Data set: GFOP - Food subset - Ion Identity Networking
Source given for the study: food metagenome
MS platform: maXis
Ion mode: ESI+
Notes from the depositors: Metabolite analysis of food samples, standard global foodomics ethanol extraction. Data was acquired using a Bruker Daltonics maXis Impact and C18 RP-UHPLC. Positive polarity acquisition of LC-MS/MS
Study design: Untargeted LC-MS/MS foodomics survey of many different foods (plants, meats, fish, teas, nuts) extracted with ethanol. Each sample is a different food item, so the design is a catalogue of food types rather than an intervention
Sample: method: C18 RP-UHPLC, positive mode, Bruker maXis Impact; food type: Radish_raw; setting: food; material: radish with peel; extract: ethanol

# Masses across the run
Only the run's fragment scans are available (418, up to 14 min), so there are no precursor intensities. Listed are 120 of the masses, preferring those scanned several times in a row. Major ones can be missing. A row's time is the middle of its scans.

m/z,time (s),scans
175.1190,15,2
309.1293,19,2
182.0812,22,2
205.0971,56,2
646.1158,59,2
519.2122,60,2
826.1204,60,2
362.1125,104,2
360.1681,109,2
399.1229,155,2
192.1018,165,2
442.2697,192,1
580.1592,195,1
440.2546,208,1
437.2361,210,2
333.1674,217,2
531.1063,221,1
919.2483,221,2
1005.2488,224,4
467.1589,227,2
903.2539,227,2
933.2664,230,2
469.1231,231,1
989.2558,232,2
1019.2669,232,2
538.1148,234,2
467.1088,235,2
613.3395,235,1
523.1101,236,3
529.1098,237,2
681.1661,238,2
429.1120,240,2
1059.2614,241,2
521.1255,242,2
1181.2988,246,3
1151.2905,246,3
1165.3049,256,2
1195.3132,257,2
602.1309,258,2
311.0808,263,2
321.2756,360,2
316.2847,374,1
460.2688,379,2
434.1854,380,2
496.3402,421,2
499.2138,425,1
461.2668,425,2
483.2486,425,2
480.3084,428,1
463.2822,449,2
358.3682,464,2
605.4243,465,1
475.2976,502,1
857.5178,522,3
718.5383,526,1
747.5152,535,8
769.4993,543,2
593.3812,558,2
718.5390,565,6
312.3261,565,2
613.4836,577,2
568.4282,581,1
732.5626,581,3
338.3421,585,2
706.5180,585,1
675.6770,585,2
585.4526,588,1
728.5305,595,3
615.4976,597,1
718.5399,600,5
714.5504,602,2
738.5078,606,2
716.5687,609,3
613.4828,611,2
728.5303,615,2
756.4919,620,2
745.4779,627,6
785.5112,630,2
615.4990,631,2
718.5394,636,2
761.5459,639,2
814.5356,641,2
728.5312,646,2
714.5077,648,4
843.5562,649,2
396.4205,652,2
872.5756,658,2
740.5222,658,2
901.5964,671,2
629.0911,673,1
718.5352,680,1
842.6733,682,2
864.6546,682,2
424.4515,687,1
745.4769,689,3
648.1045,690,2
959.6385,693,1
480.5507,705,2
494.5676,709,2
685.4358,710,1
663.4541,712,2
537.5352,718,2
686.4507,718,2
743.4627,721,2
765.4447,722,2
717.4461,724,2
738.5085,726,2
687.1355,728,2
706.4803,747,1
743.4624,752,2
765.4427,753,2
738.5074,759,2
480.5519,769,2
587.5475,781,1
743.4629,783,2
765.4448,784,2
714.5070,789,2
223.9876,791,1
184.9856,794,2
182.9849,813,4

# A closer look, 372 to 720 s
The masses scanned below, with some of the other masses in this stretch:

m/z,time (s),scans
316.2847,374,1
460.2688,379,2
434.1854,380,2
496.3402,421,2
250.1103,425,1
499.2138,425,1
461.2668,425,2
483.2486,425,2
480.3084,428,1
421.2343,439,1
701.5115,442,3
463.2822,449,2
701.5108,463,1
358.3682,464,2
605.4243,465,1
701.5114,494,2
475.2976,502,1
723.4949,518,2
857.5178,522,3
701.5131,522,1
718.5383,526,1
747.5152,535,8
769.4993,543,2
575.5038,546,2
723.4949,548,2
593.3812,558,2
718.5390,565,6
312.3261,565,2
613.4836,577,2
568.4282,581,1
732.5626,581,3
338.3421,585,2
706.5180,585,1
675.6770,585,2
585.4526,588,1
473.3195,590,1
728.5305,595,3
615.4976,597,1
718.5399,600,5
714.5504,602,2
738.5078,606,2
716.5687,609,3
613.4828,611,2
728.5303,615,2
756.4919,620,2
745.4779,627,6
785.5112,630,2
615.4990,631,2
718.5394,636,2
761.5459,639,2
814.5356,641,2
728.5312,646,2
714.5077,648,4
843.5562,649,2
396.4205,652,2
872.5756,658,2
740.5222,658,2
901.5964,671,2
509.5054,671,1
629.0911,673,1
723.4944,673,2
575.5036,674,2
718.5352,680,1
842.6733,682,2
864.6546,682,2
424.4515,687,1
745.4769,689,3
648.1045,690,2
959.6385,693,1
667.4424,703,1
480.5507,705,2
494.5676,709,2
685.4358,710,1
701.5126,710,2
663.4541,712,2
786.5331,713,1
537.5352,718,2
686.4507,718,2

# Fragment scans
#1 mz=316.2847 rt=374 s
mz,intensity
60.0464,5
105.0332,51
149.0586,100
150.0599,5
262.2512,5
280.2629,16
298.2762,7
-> Best ion formula, uncertain: C18H38NO3+. This scan alone may not settle the call.

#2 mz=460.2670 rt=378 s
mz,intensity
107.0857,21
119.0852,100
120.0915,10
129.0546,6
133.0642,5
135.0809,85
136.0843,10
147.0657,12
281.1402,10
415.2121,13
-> Small ions: 147.0657 C6H11O4+, 135.0809 C9H11O+, 129.0546 C6H9O3+, 119.0852 C9H11+, 107.0857 C8H11+. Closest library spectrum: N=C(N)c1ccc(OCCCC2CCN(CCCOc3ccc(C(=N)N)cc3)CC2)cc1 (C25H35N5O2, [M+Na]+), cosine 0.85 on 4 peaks; too weak to name it.

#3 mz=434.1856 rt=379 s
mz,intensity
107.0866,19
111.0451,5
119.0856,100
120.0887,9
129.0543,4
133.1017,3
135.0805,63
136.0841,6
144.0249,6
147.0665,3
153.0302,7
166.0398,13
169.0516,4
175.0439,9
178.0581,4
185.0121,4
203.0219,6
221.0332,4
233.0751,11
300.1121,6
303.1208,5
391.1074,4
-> Small ions: 153.0302 C6H5N2O3+, 135.0805 C9H11O+, 119.0856 C9H11+.

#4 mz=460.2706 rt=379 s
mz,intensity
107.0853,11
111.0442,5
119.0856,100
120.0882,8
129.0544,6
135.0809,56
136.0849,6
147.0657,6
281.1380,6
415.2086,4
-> Small ions: 147.0657 C6H11O4+, 135.0809 C9H11O+, 129.0544 C6H9O3+, 119.0856 C9H11+, 107.0853 C8H11+. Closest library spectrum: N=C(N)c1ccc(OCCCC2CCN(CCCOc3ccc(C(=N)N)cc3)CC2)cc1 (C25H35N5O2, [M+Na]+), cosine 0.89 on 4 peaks; too weak to name it.

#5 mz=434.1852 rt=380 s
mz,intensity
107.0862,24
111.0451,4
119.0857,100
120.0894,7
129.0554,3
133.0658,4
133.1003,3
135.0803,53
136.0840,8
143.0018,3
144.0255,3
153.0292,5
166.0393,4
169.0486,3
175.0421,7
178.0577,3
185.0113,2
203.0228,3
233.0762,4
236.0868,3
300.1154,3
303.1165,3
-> Small ions: 153.0292 C6H5N2O3+, 135.0803 C9H11O+, 119.0857 C9H11+, 107.0862 C8H11+.

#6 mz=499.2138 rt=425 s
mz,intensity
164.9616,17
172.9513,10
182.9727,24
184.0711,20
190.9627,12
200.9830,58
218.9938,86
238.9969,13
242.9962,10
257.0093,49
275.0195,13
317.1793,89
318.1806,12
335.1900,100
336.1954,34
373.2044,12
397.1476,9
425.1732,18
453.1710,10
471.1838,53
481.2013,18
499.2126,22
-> Mass differences fit C2H4 to 471.1838.

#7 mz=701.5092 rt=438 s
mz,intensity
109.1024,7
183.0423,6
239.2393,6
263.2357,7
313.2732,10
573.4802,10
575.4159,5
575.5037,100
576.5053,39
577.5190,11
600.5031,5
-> [M+H]+ of C39H73O8P; a weak lead is 1-palmitoyl-2-linoleoyl-glycero-3-phosphoethanol, CCCCCC=CCC=CCCCCCCCC(=O)OC(COC(=O)CCCCCCCCCCCCCCC)COP(=O)(O)OCC or something close to it. Estimated probability 0.55. Class: Glycerophospholipids.
Assigned peaks: 577.5190 C37H69O4+ | 575.5037 C37H67O4+ | 313.2732 C19H37O3+ | 183.0423 C5H12O5P+

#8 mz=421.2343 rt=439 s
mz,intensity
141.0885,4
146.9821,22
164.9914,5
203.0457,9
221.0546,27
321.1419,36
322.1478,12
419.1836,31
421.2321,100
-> Ion formula C18H39NaO7P+; adduct and structure open. This scan alone may not settle the call.

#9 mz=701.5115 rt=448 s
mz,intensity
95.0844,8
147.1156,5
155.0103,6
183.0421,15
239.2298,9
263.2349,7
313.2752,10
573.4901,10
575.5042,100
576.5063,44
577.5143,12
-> [M+H]+ of C39H73O8P; a weak lead is 1-palmitoyl-2-linoleoyl-glycero-3-phosphoethanol, CCCCCC=CCC=CCCCCCCCC(=O)OC(COC(=O)CCCCCCCCCCCCCCC)COP(=O)(O)OCC or something close to it. Estimated probability 0.55. Class: Glycerophospholipids.
Assigned peaks: 575.5042 C37H67O4+ | 573.4901 C37H65O4+ | 313.2752 C19H37O3+ | 183.0421 C5H12O5P+ | 155.0103 C3H8O5P+

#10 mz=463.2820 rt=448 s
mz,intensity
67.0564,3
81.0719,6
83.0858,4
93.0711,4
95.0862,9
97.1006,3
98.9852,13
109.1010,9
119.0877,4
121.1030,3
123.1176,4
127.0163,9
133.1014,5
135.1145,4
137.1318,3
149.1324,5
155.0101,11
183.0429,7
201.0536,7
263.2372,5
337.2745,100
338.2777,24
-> [M+H]+ of C23H43O7P; a weak lead is CCCCCC=CCC=CCCCCCCCC(=O)OCC(O)COP(=O)(O)OCC or something close to it. Estimated probability 0.53. Class: Glycerophospholipids.
Assigned peaks: 337.2745 C21H37O3+ | 263.2372 C18H31O+ | 183.0429 C5H12O5P+ | 155.0101 C3H8O5P+ | 149.1324 C11H17+ | 133.1014 C10H13+ | 127.0163 C2H8O4P+ | 109.1010 C8H13+ | 98.9852 H4O4P+ | 95.0862 C7H11+ | 83.0858 C6H11+
Chance of each structure for C23H43O7P [M+H]+: 41% CCCCCC=CCC=CCCCCCCCC(=O)OCC(O)COP(=O)(O)OCC | 5% CCCCCC=CCC=CCCCCCCCC(=O)OC(CO)COP(=O)(O)OCC (in silico) | 54% something else

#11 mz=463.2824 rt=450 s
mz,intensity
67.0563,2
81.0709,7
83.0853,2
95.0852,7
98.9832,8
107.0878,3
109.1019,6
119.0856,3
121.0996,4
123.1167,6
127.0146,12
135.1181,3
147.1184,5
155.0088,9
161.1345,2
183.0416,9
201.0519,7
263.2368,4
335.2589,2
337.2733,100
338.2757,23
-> [M+H]+ of C23H43O7P; a weak lead is CCCCCC=CCC=CCCCCCCCC(=O)OCC(O)COP(=O)(O)OCC or something close to it. Estimated probability 0.53. Class: Glycerophospholipids.
Assigned peaks: 337.2733 C21H37O3+ | 201.0519 C5H14O6P+ | 183.0416 C5H12O5P+ | 123.1167 C9H15+ | 109.1019 C8H13+ | 95.0852 C7H11+ | 81.0709 C6H9+
Chance of each structure for C23H43O7P [M+H]+: 41% CCCCCC=CCC=CCCCCCCCC(=O)OCC(O)COP(=O)(O)OCC | 5% CCCCCC=CCC=CCCCCCCCC(=O)OC(CO)COP(=O)(O)OCC (in silico) | 54% something else

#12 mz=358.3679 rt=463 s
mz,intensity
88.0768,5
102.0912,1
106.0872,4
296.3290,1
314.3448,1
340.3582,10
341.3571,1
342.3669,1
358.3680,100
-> Ion formula C22H48NO2+; adduct and structure open. This scan alone may not settle the call. Estimated probability 0.98.
Assigned peaks: 358.3680 C22H48NO2+ (precursor) | 340.3582 C22H46NO+ (H2O lost) | 106.0872 C4H12NO2+ | 102.0912 C5H12NO+ | 88.0768 C4H10NO+

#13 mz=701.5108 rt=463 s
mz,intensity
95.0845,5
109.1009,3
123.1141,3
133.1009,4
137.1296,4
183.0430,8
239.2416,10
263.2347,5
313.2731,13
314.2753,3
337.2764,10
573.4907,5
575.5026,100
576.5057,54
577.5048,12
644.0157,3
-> [M+H]+ of C39H73O8P; a weak lead is 1-palmitoyl-2-linoleoyl-glycero-3-phosphoethanol, CCCCCC=CCC=CCCCCCCCC(=O)OC(COC(=O)CCCCCCCCCCCCCCC)COP(=O)(O)OCC or something close to it. Estimated probability 0.56. Class: Glycerophospholipids.
Assigned peaks: 575.5026 C37H67O4+ | 313.2731 C19H37O3+ | 133.1009 C10H13+

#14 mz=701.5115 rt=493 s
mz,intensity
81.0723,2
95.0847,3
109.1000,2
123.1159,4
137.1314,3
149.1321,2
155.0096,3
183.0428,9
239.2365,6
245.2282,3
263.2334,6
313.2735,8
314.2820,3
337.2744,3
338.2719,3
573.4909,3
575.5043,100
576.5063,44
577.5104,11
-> [M+H]+ of C39H73O8P; a weak lead is 1-palmitoyl-2-linoleoyl-glycero-3-phosphoethanol, CCCCCC=CCC=CCCCCCCCC(=O)OC(COC(=O)CCCCCCCCCCCCCCC)COP(=O)(O)OCC or something close to it. Estimated probability 0.56. Class: Glycerophospholipids.
Assigned peaks: 575.5043 C37H67O4+ | 313.2735 C19H37O3+ | 239.2365 C16H31O+ | 183.0428 C5H12O5P+

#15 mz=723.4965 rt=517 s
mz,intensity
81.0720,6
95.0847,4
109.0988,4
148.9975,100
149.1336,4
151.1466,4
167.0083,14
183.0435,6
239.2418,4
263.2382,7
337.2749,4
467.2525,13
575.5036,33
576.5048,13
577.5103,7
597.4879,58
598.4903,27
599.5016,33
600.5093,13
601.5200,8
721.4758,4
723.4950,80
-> [M+Na]+ of C39H73O8P; a weak lead is CCCCCC=CCC=CCCCCCCCC(=O)OCC(COP(=O)(O)OCC)OC(=O)CCCCCCCCCCCCCCC or something close to it. Estimated probability 0.53. Class: Glycerophospholipids.
Assigned peaks: 723.4950 C39H73NaO8P+ (precursor) | 599.5016 C37H68NaO4+ | 467.2525 C23H41NaO6P+ | 263.2382 C18H31O+ | 183.0435 C12H7O2+ | 167.0083 C2H9NaO5P+ | 148.9975 C2H7NaO4P+ | 95.0847 C7H11+

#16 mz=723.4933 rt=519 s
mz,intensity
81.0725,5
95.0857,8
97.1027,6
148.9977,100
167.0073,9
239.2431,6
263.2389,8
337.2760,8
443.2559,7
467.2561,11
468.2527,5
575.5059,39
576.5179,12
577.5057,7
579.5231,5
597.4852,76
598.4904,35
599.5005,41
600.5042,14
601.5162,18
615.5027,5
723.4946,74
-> [M+Na]+ of C39H73O8P; a weak lead is CCCCCC=CCC=CCCCCCCCC(=O)OCC(COP(=O)(O)OCC)OC(=O)CCCCCCCCCCCCCCC or something close to it. Estimated probability 0.52. Class: Glycerophospholipids.
Assigned peaks: 723.4946 C39H73NaO8P+ (precursor) | 601.5162 C37H70NaO4+ | 599.5005 C37H68NaO4+ | 575.5059 C37H67O4+ | 443.2559 C23H40O6P+ | 167.0073 C2H9NaO5P+ | 148.9977 C2H7NaO4P+ | 95.0857 C7H11+

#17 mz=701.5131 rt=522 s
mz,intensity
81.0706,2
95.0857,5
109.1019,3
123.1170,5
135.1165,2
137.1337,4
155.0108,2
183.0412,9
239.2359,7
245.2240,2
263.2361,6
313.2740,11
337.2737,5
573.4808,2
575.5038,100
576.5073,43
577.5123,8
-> [M+H]+ of C39H73O8P; a weak lead is 1-palmitoyl-2-linoleoyl-glycero-3-phosphoethanol, CCCCCC=CCC=CCCCCCCCC(=O)OC(COC(=O)CCCCCCCCCCCCCCC)COP(=O)(O)OCC or something close to it. Estimated probability 0.56. Class: Glycerophospholipids.
Assigned peaks: 575.5038 C37H67O4+ | 337.2737 C21H37O3+ | 313.2740 C19H37O3+ | 183.0412 C5H12O5P+ | 123.1170 C9H15+ | 95.0857 C7H11+

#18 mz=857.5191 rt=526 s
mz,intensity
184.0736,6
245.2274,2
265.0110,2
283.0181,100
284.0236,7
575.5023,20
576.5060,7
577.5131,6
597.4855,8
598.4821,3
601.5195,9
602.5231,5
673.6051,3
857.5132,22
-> Ion formula C43H79NaO13P+; adduct and structure open.

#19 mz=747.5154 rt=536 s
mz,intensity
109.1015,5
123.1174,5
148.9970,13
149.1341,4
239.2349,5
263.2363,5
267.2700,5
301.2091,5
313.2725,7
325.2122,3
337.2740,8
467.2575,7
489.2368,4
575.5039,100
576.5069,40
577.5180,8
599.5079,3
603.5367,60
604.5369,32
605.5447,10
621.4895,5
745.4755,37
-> Likely formula C40H75O10P ([M+H]+, ion C40H76O10P+). Estimated probability 0.82. Class: Glycerophospholipids. This scan alone may not settle the call.
Assigned peaks: 603.5367 C39H71O4+ | 577.5180 C37H69O4+ | 575.5039 C37H67O4+ | 337.2740 C21H37O3+ | 123.1174 C9H15+ | 109.1015 C8H13+

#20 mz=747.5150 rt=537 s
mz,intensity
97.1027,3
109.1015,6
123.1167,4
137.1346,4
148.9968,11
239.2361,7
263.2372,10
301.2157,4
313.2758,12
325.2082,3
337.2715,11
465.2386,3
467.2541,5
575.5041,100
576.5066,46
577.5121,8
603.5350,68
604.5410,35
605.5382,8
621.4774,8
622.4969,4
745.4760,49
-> Likely formula C40H75O10P ([M+H]+, ion C40H76O10P+). This scan alone may not settle the call. Estimated probability 0.76.
Assigned peaks: 603.5350 C39H71O4+ | 575.5041 C37H67O4+ | 263.2372 C18H31O+ | 109.1015 C8H13+

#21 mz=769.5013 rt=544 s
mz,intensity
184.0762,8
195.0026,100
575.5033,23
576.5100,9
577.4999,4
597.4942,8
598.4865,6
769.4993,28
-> Best ion formula, uncertain: C40H75NaO10P+.
Assigned peaks: 769.4993 C40H75NaO10P+ (precursor) | 195.0026 C3H9NaO6P+

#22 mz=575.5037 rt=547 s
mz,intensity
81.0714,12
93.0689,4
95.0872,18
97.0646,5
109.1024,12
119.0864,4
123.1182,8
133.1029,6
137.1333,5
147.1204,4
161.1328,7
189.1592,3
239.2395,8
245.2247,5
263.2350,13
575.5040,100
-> Best ion formula, uncertain: C37H67O4+. The call may need more than this one scan.

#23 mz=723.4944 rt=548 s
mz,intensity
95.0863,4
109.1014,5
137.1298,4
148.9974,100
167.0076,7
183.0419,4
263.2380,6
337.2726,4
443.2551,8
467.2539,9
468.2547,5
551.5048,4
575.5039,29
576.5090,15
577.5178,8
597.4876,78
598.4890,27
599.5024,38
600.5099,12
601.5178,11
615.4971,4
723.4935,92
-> [M+Na]+ of C39H73O8P; a weak lead is CCCCCC=CCC=CCCCCCCCC(=O)OCC(COP(=O)(O)OCC)OC(=O)CCCCCCCCCCCCCCC or something close to it. Estimated probability 0.53. Class: Glycerophospholipids.
Assigned peaks: 723.4935 C39H73NaO8P+ (precursor) | 601.5178 C37H70NaO4+ | 599.5024 C37H68NaO4+ | 577.5178 C35H70NaO4+ | 575.5039 C37H67O4+ | 551.5048 C35H67O4+ | 467.2539 C23H41NaO6P+ | 263.2380 C18H31O+ | 167.0076 C2H9NaO5P+ | 148.9974 C2H7NaO4P+ | 109.1014 C8H13+

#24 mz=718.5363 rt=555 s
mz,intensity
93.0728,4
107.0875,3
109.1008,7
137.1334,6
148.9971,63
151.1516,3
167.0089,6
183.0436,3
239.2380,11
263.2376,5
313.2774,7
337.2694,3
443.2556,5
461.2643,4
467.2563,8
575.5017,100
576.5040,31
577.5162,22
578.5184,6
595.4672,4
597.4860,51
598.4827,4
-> Ion formula C39H77NO8P+; adduct and structure open.

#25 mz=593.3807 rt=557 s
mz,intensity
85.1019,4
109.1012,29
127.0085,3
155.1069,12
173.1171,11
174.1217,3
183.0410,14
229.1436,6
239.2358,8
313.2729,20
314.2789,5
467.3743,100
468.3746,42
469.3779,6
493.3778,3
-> Likely formula C30H57O9P ([M+H]+, ion C30H58O9P+). Estimated probability 0.83.
Assigned peaks: 467.3743 C28H51O5+ | 229.1436 C12H21O4+ | 173.1171 C9H17O3+ | 155.1069 C9H15O2+ | 109.1012 C8H13+
Chance of each structure for C30H57O9P [M+H]+: 20% CCCCCCCCCCCCCCCC(=O)OCC(COP(=O)(O)OCC)OC(=O)CCCCCCCC=O (in silico) | 80% something else

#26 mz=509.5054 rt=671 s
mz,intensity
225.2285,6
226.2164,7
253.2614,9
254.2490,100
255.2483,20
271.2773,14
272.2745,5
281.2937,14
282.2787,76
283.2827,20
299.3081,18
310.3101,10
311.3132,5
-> [M+H]+ of C32H64N2O2; a weak lead is N-[2-(tetradecanoylamino)ethyl]hexadecanamide, CCCCCCCCCCCCCCCC(=O)NCCNC(=O)CCCCCCCCCCCCC or something close to it. This scan alone may not settle the call. Estimated probability 0.55.
Assigned peaks: 310.3101 C20H40NO+ | 282.2787 C18H36NO+ | 254.2490 C16H32NO+ | 226.2164 C14H28NO+

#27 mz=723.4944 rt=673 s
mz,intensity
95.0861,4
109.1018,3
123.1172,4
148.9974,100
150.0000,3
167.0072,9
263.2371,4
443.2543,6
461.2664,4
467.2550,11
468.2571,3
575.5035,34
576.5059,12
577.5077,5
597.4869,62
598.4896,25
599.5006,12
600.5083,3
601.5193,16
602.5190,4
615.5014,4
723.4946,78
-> [M+Na]+ of C39H73O8P; a weak lead is CCCCCC=CCC=CCCCCCCCC(=O)OCC(COP(=O)(O)OCC)OC(=O)CCCCCCCCCCCCCCC or something close to it. Estimated probability 0.53. Class: Glycerophospholipids.
Assigned peaks: 723.4946 C39H73NaO8P+ (precursor) | 601.5193 C37H70NaO4+ | 599.5006 C37H68NaO4+ | 467.2550 C23H41NaO6P+ | 461.2664 C23H42O7P+ | 443.2543 C21H41NaO6P+ | 263.2371 C18H31O+ | 167.0072 C2H9NaO5P+ | 148.9974 C2H7NaO4P+ | 95.0861 C7H11+

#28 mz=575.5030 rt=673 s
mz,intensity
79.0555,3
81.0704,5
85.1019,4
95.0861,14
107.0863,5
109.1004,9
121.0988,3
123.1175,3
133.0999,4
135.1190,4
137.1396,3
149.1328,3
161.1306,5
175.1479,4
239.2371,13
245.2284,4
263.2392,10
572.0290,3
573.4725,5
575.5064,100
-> Best ion formula, uncertain: C37H67O4+.
Assigned peaks: 575.5064 C37H67O4+ (precursor) | 239.2371 C16H31O+ | 175.1479 C13H19+ | 149.1328 C11H17+ | 123.1175 C9H15+ | 109.1004 C8H13+ | 107.0863 C8H11+ | 95.0861 C7H11+ | 85.1019 C6H13+ | 81.0704 C6H9+

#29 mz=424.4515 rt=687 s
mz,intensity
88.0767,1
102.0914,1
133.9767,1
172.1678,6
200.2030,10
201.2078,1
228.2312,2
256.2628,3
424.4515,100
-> Ion formula C28H58NO+; adduct and structure open. This scan alone may not settle the call.

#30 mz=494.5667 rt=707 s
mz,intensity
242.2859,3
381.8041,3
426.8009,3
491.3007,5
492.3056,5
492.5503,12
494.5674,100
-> Best ion formula, uncertain: C34H72N+. This scan alone may not settle the call.

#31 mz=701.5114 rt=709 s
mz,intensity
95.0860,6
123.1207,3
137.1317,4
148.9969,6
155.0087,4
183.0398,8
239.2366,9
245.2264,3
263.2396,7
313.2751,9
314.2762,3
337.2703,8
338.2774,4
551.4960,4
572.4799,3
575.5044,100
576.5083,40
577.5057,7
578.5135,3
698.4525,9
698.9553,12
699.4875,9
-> [M+H]+ of C39H73O8P; a weak lead is CCCCCC=CCC=CCCCCCCCC(=O)OCC(COP(=O)(O)OCC)OC(=O)CCCCCCCCCCCCCCC or something close to it. Estimated probability 0.52. Class: Glycerophospholipids. This ion alone may not settle the call.
Assigned peaks: 575.5044 C37H67O4+ | 313.2751 C19H37O3+ | 239.2366 C16H31O+ | 95.0860 C7H11+

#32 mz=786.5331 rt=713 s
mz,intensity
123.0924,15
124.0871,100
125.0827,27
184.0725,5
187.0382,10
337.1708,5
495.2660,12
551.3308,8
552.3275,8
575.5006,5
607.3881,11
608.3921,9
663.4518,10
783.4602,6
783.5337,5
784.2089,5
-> Small ions: 125.0827 C5H9N4+, 124.0871 C6H10N3+, 123.0924 C7H11N2+.

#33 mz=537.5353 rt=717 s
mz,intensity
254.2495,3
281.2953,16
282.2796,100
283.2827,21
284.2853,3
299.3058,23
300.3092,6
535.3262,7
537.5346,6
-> [M+H]+ of C34H68N2O2; a weak lead is N-[2-(hexadecanoylamino)ethyl]hexadecanamide, CCCCCCCCCCCCCCCC(=O)NCCNC(=O)CCCCCCCCCCCCCCC or something close to it. Estimated probability 0.68. Class: Fatty Acyls.
Assigned peaks: 537.5346 C34H69N2O2+ (precursor) | 299.3058 C18H39N2O+ | 282.2796 C18H36NO+ | 281.2953 C18H37N2+

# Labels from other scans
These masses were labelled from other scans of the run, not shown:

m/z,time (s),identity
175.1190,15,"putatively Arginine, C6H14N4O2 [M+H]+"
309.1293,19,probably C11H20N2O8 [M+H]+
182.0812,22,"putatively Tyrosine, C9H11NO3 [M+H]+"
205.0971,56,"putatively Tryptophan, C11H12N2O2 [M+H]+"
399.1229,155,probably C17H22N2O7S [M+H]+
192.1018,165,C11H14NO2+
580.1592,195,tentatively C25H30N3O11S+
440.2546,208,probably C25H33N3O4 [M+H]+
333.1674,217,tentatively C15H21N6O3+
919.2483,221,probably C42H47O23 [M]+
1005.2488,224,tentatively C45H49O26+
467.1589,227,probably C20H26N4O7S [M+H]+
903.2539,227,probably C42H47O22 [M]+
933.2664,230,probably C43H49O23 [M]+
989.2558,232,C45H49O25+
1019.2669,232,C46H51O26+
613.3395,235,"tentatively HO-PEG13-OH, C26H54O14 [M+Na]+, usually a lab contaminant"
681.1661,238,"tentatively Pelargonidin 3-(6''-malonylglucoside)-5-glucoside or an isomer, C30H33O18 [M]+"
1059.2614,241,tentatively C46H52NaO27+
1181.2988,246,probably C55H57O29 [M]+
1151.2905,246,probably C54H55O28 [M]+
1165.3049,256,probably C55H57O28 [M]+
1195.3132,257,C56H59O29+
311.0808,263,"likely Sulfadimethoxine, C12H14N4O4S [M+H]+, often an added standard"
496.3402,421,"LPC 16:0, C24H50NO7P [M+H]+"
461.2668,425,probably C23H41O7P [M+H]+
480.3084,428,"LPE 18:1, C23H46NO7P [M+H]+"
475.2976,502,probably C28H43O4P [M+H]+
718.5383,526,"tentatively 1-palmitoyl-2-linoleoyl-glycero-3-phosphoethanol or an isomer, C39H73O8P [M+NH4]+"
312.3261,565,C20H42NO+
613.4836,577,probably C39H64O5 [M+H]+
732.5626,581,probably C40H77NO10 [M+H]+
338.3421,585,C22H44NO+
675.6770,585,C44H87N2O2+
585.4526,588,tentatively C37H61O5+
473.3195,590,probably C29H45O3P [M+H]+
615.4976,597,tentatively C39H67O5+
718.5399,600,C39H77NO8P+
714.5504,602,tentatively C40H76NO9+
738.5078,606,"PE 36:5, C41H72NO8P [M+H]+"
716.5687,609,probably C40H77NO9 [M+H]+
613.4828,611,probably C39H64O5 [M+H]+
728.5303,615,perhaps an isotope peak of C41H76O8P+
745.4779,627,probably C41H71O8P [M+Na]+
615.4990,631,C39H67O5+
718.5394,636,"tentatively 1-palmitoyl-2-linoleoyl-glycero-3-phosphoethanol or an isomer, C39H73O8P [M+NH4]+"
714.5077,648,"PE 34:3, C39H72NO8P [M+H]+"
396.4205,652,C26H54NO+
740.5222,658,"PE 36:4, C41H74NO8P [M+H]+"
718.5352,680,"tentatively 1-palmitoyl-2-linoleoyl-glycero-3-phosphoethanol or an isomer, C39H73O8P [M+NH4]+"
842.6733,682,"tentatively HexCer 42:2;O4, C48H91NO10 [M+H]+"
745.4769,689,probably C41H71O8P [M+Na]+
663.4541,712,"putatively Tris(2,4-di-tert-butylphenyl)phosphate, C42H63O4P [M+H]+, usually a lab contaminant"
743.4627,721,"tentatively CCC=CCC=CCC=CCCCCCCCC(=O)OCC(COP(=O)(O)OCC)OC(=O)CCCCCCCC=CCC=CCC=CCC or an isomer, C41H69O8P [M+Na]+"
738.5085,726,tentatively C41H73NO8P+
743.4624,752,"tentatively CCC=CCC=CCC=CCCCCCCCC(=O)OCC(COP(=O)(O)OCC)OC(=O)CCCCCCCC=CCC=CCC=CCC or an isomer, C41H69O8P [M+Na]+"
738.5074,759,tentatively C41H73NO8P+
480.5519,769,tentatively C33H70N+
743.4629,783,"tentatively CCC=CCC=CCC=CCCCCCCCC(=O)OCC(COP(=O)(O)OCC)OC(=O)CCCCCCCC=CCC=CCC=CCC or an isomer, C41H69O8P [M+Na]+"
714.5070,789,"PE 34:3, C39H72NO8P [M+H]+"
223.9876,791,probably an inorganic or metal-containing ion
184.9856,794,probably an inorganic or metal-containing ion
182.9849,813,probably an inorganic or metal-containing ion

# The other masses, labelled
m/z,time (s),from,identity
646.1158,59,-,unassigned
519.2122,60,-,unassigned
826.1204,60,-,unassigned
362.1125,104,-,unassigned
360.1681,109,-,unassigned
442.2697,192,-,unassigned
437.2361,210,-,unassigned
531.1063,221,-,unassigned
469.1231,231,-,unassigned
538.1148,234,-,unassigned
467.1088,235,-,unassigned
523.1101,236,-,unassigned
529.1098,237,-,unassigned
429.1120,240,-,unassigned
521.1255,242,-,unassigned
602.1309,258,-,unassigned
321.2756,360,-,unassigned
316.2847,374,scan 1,tentatively C18H38NO3+
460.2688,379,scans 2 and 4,unassigned
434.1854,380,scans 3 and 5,unassigned
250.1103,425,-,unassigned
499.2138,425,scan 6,unassigned
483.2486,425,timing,probably [M+Na]+ of the molecule that gives 461.2668 (C23H41O7P)
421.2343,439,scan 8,probably C18H39NaO7P+
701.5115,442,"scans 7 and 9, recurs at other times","tentatively 1-palmitoyl-2-linoleoyl-glycero-3-phosphoethanol or an isomer, C39H73O8P [M+H]+ (perhaps background, or a peak's tail)"
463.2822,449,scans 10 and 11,"tentatively CCCCCC=CCC=CCCCCCCCC(=O)OCC(O)COP(=O)(O)OCC or an isomer, C23H43O7P [M+H]+"
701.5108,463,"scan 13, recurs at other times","tentatively 1-palmitoyl-2-linoleoyl-glycero-3-phosphoethanol or an isomer, C39H73O8P [M+H]+ (perhaps background, or a peak's tail)"
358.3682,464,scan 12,probably C22H48NO2+
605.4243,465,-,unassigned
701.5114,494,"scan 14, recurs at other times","tentatively 1-palmitoyl-2-linoleoyl-glycero-3-phosphoethanol or an isomer, C39H73O8P [M+H]+ (perhaps background, or a peak's tail)"
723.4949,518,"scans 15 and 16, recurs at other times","tentatively CCCCCC=CCC=CCCCCCCCC(=O)OCC(COP(=O)(O)OCC)OC(=O)CCCCCCCCCCCCCCC or an isomer, C39H73O8P [M+Na]+ (perhaps background, or a peak's tail)"
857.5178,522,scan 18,probably C43H79NaO13P+
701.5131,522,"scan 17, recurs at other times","tentatively 1-palmitoyl-2-linoleoyl-glycero-3-phosphoethanol or an isomer, C39H73O8P [M+H]+ (perhaps background, or a peak's tail)"
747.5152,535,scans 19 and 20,probably C40H75O10P [M+H]+
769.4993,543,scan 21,tentatively C40H75NaO10P+
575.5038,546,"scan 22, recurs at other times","tentatively C37H67O4+ (perhaps background, or a peak's tail)"
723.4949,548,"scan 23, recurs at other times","tentatively CCCCCC=CCC=CCCCCCCCC(=O)OCC(COP(=O)(O)OCC)OC(=O)CCCCCCCCCCCCCCC or an isomer, C39H73O8P [M+Na]+ (perhaps background, or a peak's tail)"
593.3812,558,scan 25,probably C30H57O9P [M+H]+
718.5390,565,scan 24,probably C39H77NO8P+
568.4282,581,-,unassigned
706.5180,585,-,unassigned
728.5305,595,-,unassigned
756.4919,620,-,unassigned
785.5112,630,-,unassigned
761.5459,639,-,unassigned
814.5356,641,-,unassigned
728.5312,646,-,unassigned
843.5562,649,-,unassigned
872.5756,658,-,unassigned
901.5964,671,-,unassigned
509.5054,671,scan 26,"tentatively N-[2-(tetradecanoylamino)ethyl]hexadecanamide or an isomer, C32H64N2O2 [M+H]+, usually a lab contaminant"
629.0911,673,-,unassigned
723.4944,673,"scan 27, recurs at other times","tentatively CCCCCC=CCC=CCCCCCCCC(=O)OCC(COP(=O)(O)OCC)OC(=O)CCCCCCCCCCCCCCC or an isomer, C39H73O8P [M+Na]+ (perhaps background, or a peak's tail)"
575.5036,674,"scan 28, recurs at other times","tentatively C37H67O4+ (perhaps background, or a peak's tail)"
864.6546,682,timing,probably [M+Na]+ of the molecule that gives 842.6733 (tentatively HexCer 42:2;O4)
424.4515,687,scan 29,probably C28H58NO+
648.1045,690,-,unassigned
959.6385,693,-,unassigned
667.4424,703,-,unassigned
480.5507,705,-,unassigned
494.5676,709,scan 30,tentatively C34H72N+
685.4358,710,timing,"probably [M+Na]+ of the molecule that gives 663.4541 (putatively Tris(2,4-di-tert-butylphenyl)phosphate), usually a lab contaminant"
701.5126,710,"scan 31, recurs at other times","tentatively CCCCCC=CCC=CCCCCCCCC(=O)OCC(COP(=O)(O)OCC)OC(=O)CCCCCCCCCCCCCCC or an isomer, C39H73O8P [M+H]+ (perhaps background, or a peak's tail)"
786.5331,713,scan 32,unassigned
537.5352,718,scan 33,"tentatively N-[2-(hexadecanoylamino)ethyl]hexadecanamide or an isomer, C34H68N2O2 [M+H]+, usually a lab contaminant"
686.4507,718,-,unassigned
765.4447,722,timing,probably [M+2Na-H]+ of the molecule that gives 743.4627 (C41H69O8P)
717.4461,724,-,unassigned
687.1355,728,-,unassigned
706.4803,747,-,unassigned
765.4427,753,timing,probably [M+2Na-H]+ of the molecule that gives 743.4624 (C41H69O8P)
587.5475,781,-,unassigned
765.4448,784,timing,probably [M+2Na-H]+ of the molecule that gives 743.4629 (C41H69O8P)

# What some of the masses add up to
- At 425 s, 2 masses probably come from one molecule, C23H41O7P: 461.2668 [M+H]+ and 483.2486 [M+Na]+.
- At 682 s, 2 masses probably come from one molecule, tentatively HexCer 42:2;O4 (C48H91NO10): 842.6733 [M+H]+ and 864.6546 [M+Na]+.
- At 712 s, 2 masses probably come from one molecule, putatively Tris(2,4-di-tert-butylphenyl)phosphate (C42H63O4P), usually a lab contaminant: 663.4541 [M+H]+ and 685.4358 [M+Na]+.
- At 721 s, 2 masses probably come from one molecule, tentatively CCC=CCC=CCC=CCCCCCCCC(=O)OCC(COP(=O)(O)OCC)OC(=O)CCCCCCCC=CCC=CCC=CCC or an isomer (C41H69O8P): 743.4627 [M+Na]+ and 765.4447 [M+2Na-H]+.
- At 752 s, 2 masses probably come from one molecule, tentatively CCC=CCC=CCC=CCCCCCCCC(=O)OCC(COP(=O)(O)OCC)OC(=O)CCCCCCCC=CCC=CCC=CCC or an isomer (C41H69O8P): 743.4624 [M+Na]+ and 765.4427 [M+2Na-H]+.
- At 783 s, 2 masses probably come from one molecule, tentatively CCC=CCC=CCC=CCCCCCCCC(=O)OCC(COP(=O)(O)OCC)OC(=O)CCCCCCCC=CCC=CCC=CCC or an isomer (C41H69O8P): 743.4629 [M+Na]+ and 765.4448 [M+2Na-H]+.